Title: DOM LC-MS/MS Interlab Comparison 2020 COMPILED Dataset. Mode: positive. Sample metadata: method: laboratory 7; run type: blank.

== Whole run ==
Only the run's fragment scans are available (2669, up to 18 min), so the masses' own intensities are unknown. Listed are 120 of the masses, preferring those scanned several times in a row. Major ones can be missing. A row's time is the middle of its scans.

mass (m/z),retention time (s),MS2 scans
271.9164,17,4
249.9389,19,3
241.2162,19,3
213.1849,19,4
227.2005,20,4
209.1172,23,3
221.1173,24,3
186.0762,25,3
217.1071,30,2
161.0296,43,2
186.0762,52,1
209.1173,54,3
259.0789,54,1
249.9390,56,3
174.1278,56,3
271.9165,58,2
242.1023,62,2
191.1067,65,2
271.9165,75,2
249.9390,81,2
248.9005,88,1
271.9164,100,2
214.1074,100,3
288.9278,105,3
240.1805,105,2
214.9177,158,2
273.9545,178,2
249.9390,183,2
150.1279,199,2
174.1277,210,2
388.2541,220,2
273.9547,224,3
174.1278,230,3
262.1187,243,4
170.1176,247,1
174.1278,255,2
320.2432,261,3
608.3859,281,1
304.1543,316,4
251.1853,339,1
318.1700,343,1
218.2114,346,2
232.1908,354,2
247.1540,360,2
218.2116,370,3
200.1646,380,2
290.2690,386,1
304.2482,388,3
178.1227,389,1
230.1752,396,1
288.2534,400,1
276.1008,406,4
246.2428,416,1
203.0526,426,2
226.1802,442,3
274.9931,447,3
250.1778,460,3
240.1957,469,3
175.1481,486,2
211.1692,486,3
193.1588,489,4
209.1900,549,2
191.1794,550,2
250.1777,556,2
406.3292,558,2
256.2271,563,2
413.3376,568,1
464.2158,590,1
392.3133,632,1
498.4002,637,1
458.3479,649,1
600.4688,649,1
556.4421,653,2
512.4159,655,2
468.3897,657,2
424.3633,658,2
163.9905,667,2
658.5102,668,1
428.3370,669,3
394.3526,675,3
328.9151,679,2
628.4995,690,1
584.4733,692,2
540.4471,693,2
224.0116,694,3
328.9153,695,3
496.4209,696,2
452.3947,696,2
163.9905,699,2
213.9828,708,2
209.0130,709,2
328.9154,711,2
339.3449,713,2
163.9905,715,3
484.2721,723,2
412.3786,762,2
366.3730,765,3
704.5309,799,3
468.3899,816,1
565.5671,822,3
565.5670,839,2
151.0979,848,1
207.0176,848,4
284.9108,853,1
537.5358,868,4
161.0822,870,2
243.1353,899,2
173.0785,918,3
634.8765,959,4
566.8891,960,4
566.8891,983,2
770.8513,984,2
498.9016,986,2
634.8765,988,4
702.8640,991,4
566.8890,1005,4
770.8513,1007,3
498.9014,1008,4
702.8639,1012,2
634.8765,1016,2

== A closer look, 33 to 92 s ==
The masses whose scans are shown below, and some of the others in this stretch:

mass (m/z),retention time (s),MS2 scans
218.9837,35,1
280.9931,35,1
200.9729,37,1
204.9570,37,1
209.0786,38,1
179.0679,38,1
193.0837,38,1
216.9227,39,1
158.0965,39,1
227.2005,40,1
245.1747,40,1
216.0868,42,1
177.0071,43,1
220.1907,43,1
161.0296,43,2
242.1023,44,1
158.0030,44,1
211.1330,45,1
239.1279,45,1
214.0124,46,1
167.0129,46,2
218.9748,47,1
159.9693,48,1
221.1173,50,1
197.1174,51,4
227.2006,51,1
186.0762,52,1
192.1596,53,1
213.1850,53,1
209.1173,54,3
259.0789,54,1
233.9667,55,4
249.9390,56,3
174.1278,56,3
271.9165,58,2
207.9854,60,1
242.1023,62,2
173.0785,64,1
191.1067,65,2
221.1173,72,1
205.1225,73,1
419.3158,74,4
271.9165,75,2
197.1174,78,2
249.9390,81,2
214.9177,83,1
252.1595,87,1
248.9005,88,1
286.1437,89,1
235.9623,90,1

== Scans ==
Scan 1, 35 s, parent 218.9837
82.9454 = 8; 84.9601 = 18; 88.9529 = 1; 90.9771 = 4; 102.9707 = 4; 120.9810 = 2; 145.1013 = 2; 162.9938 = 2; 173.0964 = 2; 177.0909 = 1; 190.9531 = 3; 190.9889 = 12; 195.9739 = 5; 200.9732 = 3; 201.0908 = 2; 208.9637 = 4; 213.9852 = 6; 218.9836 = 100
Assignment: Likely inorganic or metal-containing ion. This scan alone may not settle the call.

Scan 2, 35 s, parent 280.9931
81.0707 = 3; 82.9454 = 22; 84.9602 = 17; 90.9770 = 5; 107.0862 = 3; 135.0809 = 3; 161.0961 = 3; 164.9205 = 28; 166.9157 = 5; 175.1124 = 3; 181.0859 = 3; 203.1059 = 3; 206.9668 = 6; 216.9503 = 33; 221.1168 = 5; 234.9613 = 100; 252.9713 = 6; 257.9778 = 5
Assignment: Likely inorganic or metal-containing ion.

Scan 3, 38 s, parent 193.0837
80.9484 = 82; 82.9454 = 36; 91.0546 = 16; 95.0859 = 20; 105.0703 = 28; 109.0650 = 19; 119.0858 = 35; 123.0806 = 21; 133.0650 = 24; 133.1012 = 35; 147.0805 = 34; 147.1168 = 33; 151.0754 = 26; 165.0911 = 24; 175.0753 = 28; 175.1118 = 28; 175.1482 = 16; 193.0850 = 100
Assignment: Ion formula probably C9H14NaO3+. This spectrum alone may not be enough to confirm it.

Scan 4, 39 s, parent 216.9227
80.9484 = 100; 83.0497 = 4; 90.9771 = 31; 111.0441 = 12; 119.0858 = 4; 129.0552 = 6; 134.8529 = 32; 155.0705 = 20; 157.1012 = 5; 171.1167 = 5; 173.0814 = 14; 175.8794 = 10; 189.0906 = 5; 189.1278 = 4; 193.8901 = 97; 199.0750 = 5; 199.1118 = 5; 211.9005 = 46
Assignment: Likely inorganic or metal-containing ion.

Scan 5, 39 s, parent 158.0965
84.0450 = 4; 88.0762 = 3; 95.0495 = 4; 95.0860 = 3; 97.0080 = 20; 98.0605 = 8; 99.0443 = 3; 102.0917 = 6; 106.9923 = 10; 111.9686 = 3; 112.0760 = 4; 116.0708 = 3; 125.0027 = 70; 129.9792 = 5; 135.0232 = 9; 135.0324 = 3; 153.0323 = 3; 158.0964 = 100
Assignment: No annotation.

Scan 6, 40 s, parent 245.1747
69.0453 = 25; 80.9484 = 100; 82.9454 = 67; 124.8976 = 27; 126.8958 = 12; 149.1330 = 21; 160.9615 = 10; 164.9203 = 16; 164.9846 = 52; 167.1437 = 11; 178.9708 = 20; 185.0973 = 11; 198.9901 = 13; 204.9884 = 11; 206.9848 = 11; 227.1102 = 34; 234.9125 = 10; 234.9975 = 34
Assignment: Ion formula probably C13H25O4+. This scan alone may not settle the call. Some main peaks are unassigned, so the spectrum may be mixed.

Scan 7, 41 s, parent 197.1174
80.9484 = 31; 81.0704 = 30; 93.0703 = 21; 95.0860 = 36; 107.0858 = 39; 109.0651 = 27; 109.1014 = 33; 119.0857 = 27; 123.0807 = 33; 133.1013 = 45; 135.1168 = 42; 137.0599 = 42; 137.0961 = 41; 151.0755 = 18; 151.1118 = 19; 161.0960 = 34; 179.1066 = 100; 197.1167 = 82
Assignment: [M+H]+ of C11H16O3, probably Loliolide, CC1(C)CC(O)CC2(C)OC(=O)C=C12. Likely class: Benzofurans.
Chance of each structure for C11H16O3 [M+H]+: Loliolide, CC1(C)CC(O)CC2(C)OC(=O)C=C12 80%; something else 20%
Peaks: m/z 81.0704 C6H9+ (loss of C5H8O3); m/z 93.0703 C7H9+ (loss of C4H8O3); m/z 95.0860 C7H11+ (loss of C4H6O3); m/z 107.0858 C8H11+ (loss of C3H6O3); m/z 109.0651 C7H9O+ (loss of C4H8O2); m/z 109.1014 C8H13+ (loss of C3H4O3); m/z 119.0857 C9H11+ (loss of C2H6O3); m/z 123.0807 C8H11O+ (loss of C3H6O2); m/z 133.1013 C10H13+ (loss of CH2O2 + H2O); m/z 135.1168 C10H15+ (loss of CH2O3); m/z 137.0599 C8H9O2+ (loss of C3H8O); m/z 137.0961 C9H13O+ (loss of C2H4O2); m/z 151.0755 C9H11O2+ (loss of C2H6O); m/z 151.1118 C10H15O+ (loss of CH2O2); m/z 161.0960 C11H13O+ (loss of 2 H2O); m/z 179.1066 C11H15O2+ (loss of H2O); m/z 197.1167 C11H17O3+ precursor

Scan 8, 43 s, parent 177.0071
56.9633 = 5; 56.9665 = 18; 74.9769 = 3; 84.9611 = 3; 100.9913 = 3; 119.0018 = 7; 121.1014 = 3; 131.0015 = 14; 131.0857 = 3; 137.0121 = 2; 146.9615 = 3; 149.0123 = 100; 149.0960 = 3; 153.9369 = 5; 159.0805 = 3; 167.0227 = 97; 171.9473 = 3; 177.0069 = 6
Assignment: Likely metal adduct ion.

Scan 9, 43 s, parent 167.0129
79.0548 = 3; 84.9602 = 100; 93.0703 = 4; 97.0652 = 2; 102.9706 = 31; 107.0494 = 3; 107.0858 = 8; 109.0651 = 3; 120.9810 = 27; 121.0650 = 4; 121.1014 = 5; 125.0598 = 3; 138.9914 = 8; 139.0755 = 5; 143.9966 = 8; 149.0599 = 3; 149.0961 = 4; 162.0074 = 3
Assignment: Likely inorganic or metal-containing ion.

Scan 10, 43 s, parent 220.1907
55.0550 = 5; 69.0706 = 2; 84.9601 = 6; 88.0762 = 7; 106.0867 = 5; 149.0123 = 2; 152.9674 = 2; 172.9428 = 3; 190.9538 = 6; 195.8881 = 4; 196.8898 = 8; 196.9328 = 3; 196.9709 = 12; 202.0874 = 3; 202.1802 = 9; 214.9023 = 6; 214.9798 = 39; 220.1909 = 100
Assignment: Ion formula probably C11H26NO3+.

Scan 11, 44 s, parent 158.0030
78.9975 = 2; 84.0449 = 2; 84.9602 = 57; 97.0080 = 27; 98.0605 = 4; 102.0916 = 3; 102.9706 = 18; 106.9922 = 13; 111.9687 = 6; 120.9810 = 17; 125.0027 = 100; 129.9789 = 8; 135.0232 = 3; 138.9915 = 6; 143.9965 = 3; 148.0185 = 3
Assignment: Likely calcium adduct ion: CaC6H4N3+.

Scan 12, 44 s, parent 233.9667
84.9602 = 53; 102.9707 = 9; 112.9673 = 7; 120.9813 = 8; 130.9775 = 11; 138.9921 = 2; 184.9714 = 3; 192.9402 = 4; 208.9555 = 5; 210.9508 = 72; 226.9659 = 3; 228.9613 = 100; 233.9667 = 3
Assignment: Likely inorganic or metal-containing ion.

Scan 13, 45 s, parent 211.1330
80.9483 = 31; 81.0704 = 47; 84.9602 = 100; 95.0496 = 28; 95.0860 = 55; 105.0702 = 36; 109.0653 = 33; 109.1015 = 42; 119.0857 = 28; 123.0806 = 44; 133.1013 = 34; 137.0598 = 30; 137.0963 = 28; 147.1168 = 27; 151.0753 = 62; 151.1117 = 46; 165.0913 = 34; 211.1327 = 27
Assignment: Likely formula C12H18O3 ([M+H]+, ion C12H19O3+).
Peaks: m/z 81.0704 C6H9+ (loss of C6H10O3); m/z 95.0496 C6H7O+ (loss of C6H12O2); m/z 95.0860 C7H11+ (loss of C5H8O3); m/z 105.0702 C8H9+ (loss of C4H10O3); m/z 109.0653 C7H9O+ (loss of C5H10O2); m/z 109.1015 C8H13+ (loss of C4H6O3); m/z 119.0857 C9H11+ (loss of C3H8O3); m/z 123.0806 C8H11O+ (loss of C4H8O2); m/z 133.1013 C10H13+ (loss of C2H6O3); m/z 137.0598 C8H9O2+ (loss of C4H10O); m/z 137.0963 C9H13O+ (loss of C3H6O2); m/z 147.1168 C11H15+ (loss of CH2O2 + H2O); m/z 151.0753 C9H11O2+ (loss of C3H8O); m/z 151.1117 C10H15O+ (loss of C2H4O2); m/z 165.0913 C10H13O2+ (loss of C2H6O); m/z 211.1327 C12H19O3+ precursor

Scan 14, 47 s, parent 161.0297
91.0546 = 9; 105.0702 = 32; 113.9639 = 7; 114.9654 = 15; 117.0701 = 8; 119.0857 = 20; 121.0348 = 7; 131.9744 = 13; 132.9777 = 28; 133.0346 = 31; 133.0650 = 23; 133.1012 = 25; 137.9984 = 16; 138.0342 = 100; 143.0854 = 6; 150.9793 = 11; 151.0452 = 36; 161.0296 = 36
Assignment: Neutral losses: CO to 133.0346.

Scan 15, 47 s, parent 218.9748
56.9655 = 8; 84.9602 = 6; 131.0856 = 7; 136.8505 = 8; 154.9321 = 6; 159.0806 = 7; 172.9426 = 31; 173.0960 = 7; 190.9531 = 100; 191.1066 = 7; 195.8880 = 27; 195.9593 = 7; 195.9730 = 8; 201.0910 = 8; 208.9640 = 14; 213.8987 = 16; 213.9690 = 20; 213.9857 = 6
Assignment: Likely inorganic or metal-containing ion. This scan alone may not settle the call.

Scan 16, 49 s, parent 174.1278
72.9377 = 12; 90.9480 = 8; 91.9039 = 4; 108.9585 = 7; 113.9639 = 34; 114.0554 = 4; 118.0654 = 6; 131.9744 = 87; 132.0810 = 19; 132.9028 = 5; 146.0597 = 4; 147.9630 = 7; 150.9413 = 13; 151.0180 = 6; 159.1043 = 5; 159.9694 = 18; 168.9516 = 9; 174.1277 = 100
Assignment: Ion formula probably C12H16N+. This scan alone may not settle the call. Some main peaks are unassigned, so the spectrum may be mixed.

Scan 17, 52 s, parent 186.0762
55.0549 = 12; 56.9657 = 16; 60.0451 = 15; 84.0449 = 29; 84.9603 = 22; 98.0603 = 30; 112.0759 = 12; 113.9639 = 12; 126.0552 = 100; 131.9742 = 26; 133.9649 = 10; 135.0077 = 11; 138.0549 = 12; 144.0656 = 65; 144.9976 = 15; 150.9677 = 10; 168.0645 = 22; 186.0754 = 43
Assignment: The ion is C8H12NO4+.
Peaks: m/z 55.0549 C4H7+ (loss of C4H5NO4); m/z 60.0451 C2H6NO+ (loss of C6H6O3); m/z 84.0449 C4H6NO+ (loss of C4H6O3); m/z 98.0603 C5H8NO+ (loss of C3H4O3); m/z 112.0759 C6H10NO+ (loss of C2H2O3); m/z 126.0552 C6H8NO2+ (loss of C2H4O2); m/z 138.0549 C7H8NO2+ (loss of CH4O2); m/z 144.0656 C6H10NO3+ (loss of C2H2O); m/z 186.0754 C8H12NO4+ precursor

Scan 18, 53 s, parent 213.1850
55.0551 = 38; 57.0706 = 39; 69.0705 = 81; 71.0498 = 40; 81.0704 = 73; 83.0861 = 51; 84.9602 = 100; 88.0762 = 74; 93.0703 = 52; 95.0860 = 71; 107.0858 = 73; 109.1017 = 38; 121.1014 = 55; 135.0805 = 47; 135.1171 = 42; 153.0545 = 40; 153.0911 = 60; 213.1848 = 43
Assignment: Likely formula C13H24O2 ([M+H]+, ion C13H25O2+).
Peaks: m/z 55.0551 C4H7+ (loss of C9H18O2); m/z 57.0706 C4H9+ (loss of C9H16O2); m/z 69.0705 C5H9+ (loss of C8H16O2); m/z 71.0498 C4H7O+ (loss of C9H18O); m/z 81.0704 C6H9+ (loss of C7H16O2); m/z 83.0861 C6H11+ (loss of C7H14O2); m/z 93.0703 C7H9+; m/z 95.0860 C7H11+ (loss of C6H14O2); m/z 107.0858 C8H11+; m/z 109.1017 C8H13+ (loss of C5H12O2); m/z 135.1171 C10H15+; m/z 213.1848 C13H25O2+ precursor

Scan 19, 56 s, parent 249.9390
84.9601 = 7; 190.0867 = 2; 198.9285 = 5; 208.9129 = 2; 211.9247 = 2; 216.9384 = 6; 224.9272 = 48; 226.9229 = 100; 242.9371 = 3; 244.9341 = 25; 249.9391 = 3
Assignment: Likely inorganic or metal-containing ion.

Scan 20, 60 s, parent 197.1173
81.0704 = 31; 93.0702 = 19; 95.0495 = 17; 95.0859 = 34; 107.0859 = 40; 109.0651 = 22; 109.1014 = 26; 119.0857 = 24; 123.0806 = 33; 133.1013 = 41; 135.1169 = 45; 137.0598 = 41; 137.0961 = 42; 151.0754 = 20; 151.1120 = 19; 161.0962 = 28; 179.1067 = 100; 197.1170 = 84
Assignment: Likely formula C11H16O3 ([M+H]+, ion C11H17O3+).
Chance of each structure for C11H16O3 [M+H]+: Loliolide, CC1(C)CC(O)CC2(C)OC(=O)C=C12 30%; something else 70%
Peaks: m/z 81.0704 C6H9+ (loss of C5H8O3); m/z 93.0702 C7H9+ (loss of C4H8O3); m/z 95.0495 C6H7O+ (loss of C5H10O2); m/z 95.0859 C7H11+ (loss of C4H6O3); m/z 107.0859 C8H11+ (loss of C3H6O3); m/z 109.0651 C7H9O+ (loss of C4H8O2); m/z 109.1014 C8H13+ (loss of C3H4O3); m/z 119.0857 C9H11+ (loss of C2H6O3); m/z 123.0806 C8H11O+ (loss of C3H6O2); m/z 133.1013 C10H13+ (loss of CH2O2 + H2O); m/z 135.1169 C10H15+ (loss of CH2O3); m/z 137.0598 C8H9O2+ (loss of C3H8O); m/z 137.0961 C9H13O+ (loss of C2H4O2); m/z 151.0754 C9H11O2+ (loss of C2H6O); m/z 151.1120 C10H15O+ (loss of CH2O2); m/z 161.0962 C11H13O+ (loss of 2 H2O); m/z 179.1067 C11H15O2+ (loss of H2O); m/z 197.1170 C11H17O3+ precursor

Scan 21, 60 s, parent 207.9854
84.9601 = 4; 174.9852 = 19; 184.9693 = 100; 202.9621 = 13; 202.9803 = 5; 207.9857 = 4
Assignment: Likely inorganic or metal-containing ion.

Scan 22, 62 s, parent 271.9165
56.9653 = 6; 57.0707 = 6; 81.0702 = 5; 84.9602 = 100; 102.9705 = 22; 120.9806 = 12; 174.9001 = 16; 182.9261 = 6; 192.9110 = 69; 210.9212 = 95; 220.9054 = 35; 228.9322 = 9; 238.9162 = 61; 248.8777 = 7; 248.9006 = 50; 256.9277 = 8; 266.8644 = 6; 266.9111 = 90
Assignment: Likely inorganic or metal-containing ion.

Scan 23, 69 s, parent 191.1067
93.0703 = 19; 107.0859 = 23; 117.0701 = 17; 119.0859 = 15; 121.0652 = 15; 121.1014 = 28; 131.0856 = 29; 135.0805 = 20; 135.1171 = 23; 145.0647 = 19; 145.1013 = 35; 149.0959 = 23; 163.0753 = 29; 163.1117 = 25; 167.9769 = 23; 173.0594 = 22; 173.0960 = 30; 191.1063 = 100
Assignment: The ion is C12H15O2+.
Peaks: m/z 93.0703 C7H9+ (loss of C5H6O2); m/z 107.0859 C8H11+ (loss of C4H4O2); m/z 117.0701 C9H9+ (loss of C3H6O2); m/z 119.0859 C9H11+ (loss of C3H4O2); m/z 121.0652 C8H9O+ (loss of C4H6O); m/z 121.1014 C9H13+ (loss of C3H2O2); m/z 131.0856 C10H11+ (loss of C2H4O2); m/z 135.0805 C9H11O+ (loss of C3H4O); m/z 135.1171 C10H15+ (loss of C2O2); m/z 145.0647 C10H9O+ (loss of C2H6O); m/z 145.1013 C11H13+ (loss of CH2O2); m/z 149.0959 C10H13O+ (loss of C2H2O); m/z 163.0753 C10H11O2+ (loss of C2H4); m/z 163.1117 C11H15O+ (loss of CO); m/z 173.0960 C12H13O+ (loss of H2O); m/z 191.1063 C12H15O2+ precursor

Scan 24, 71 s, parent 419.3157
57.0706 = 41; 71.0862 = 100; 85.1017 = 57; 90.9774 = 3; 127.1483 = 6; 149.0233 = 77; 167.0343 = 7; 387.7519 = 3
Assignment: The ion is C26H43O4+.
Peaks: m/z 57.0706 C4H9+; m/z 71.0862 C5H11+; m/z 85.1017 C6H13+; m/z 127.1483 C9H19+; m/z 149.0233 C8H5O3+; m/z 167.0343 C8H7O4+

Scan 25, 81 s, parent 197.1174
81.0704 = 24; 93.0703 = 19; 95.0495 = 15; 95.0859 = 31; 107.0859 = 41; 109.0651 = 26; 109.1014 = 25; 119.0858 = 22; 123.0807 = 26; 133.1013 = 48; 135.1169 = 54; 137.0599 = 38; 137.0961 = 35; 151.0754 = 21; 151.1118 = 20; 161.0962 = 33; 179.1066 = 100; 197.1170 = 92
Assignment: [M+H]+ of C11H16O3, probably Loliolide, CC1(C)CC(O)CC2(C)OC(=O)C=C12. Likely class: Benzofurans.
Chance of each structure for C11H16O3 [M+H]+: Loliolide, CC1(C)CC(O)CC2(C)OC(=O)C=C12 81%; something else 19%
Peaks: m/z 81.0704 C6H9+ (loss of C5H8O3); m/z 93.0703 C7H9+ (loss of C4H8O3); m/z 95.0495 C6H7O+ (loss of C5H10O2); m/z 95.0859 C7H11+ (loss of C4H6O3); m/z 107.0859 C8H11+ (loss of C3H6O3); m/z 109.0651 C7H9O+ (loss of C4H8O2); m/z 109.1014 C8H13+ (loss of C3H4O3); m/z 119.0858 C9H11+ (loss of C2H6O3); m/z 123.0807 C8H11O+ (loss of C3H6O2); m/z 133.1013 C10H13+ (loss of CH2O2 + H2O); m/z 135.1169 C10H15+ (loss of CH2O3); m/z 137.0599 C8H9O2+ (loss of C3H8O); m/z 137.0961 C9H13O+ (loss of C2H4O2); m/z 151.0754 C9H11O2+ (loss of C2H6O); m/z 151.1118 C10H15O+ (loss of CH2O2); m/z 161.0962 C11H13O+ (loss of 2 H2O); m/z 179.1066 C11H15O2+ (loss of H2O); m/z 197.1170 C11H17O3+ precursor

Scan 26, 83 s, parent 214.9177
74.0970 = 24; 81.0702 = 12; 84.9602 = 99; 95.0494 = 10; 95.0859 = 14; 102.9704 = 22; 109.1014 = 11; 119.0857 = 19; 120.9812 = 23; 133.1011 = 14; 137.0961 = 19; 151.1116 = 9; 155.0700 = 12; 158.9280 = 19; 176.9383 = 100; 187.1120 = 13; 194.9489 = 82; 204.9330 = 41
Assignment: Likely inorganic or metal-containing ion. This scan alone may not settle the call.

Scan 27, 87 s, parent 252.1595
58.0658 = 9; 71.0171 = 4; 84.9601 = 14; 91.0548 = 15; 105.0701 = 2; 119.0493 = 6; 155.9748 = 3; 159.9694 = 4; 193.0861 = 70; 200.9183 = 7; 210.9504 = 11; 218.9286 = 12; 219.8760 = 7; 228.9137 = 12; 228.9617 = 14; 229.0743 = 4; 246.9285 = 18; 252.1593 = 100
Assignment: Ion formula probably C14H22NO3+.
Peaks: m/z 58.0658 C3H8N+ (loss of C11H14O3); m/z 91.0548 C7H7+ (loss of C7H15NO3); m/z 119.0493 C8H7O+ (loss of C6H15NO2); m/z 193.0861 C11H13O3+ (loss of C3H9N); m/z 252.1593 C14H22NO3+ precursor

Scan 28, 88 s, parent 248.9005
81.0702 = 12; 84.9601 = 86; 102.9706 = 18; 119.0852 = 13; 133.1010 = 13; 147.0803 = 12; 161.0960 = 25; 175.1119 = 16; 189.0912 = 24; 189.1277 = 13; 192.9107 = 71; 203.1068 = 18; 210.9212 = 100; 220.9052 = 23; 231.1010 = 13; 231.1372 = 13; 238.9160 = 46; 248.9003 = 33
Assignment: Neutral losses: CO to 220.9052.

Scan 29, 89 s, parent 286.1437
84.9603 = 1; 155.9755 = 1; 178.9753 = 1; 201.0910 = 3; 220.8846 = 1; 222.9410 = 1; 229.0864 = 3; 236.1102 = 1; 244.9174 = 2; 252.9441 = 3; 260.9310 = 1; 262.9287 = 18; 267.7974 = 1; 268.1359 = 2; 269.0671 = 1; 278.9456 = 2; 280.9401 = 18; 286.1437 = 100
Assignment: Ion formula probably C17H20NO3+.

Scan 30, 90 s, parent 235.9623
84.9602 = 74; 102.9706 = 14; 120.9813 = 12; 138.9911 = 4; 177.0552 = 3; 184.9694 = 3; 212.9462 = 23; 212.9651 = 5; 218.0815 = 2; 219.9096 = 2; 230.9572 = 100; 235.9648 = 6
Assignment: Likely inorganic or metal-containing ion.

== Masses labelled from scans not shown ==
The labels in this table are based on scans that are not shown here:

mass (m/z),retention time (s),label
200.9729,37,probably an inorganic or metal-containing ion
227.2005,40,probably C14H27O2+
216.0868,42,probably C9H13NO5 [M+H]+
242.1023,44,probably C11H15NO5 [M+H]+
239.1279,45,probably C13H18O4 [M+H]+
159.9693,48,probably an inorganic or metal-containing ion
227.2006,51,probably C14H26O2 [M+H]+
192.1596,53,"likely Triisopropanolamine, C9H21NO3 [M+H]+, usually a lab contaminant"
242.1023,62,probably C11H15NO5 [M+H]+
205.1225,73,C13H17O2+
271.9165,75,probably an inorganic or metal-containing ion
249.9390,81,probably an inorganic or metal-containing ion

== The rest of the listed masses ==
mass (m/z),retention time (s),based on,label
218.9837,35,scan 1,probably an inorganic or metal-containing ion
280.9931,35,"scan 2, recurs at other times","probably an inorganic or metal-containing ion (perhaps background, or a peak's tail)"
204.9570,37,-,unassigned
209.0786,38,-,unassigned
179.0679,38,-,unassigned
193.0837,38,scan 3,tentatively C9H14NaO3+
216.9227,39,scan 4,probably an inorganic or metal-containing ion
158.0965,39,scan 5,unassigned
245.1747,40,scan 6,tentatively C13H25O4+ (the spectrum may be mixed)
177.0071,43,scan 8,probably a metal adduct ion
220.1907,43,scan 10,tentatively C11H26NO3+
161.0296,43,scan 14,unassigned
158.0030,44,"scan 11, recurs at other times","probably a calcium adduct ion (perhaps background, or a peak's tail)"
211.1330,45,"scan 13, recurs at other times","probably C12H18O3 [M+H]+ (perhaps background, or a peak's tail)"
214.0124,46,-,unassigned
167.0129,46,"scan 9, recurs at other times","probably an inorganic or metal-containing ion (perhaps background, or a peak's tail)"
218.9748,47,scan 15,probably an inorganic or metal-containing ion
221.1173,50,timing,probably [M+H-H2O]+ of the molecule that gives 239.1279 (C13H18O4)
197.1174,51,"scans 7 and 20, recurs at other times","likely Loliolide, C11H16O3 [M+H]+ (perhaps background, or a peak's tail)"
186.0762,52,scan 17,C8H12NO4+
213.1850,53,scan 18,probably C13H24O2 [M+H]+
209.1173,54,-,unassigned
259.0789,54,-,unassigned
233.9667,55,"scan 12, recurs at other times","probably an inorganic or metal-containing ion (perhaps background, or a peak's tail)"
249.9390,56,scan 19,probably an inorganic or metal-containing ion
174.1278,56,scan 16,tentatively C12H16N+ (the spectrum may be mixed)
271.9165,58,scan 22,probably an inorganic or metal-containing ion
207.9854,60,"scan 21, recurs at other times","probably an inorganic or metal-containing ion (perhaps background, or a peak's tail)"
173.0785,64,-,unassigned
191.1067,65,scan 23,C12H15O2+
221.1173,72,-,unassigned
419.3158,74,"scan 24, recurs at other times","C26H43O4+ (perhaps background, or a peak's tail)"
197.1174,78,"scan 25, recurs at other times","likely Loliolide, C11H16O3 [M+H]+ (perhaps background, or a peak's tail)"
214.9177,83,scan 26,probably an inorganic or metal-containing ion
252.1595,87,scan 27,tentatively C14H22NO3+
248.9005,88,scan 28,unassigned
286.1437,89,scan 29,tentatively C17H20NO3+
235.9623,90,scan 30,probably an inorganic or metal-containing ion

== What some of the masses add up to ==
- At 45 s, 2 masses probably come from one molecule, C13H18O4: 239.1279 [M+H]+ and 221.1173 [M+H-H2O]+.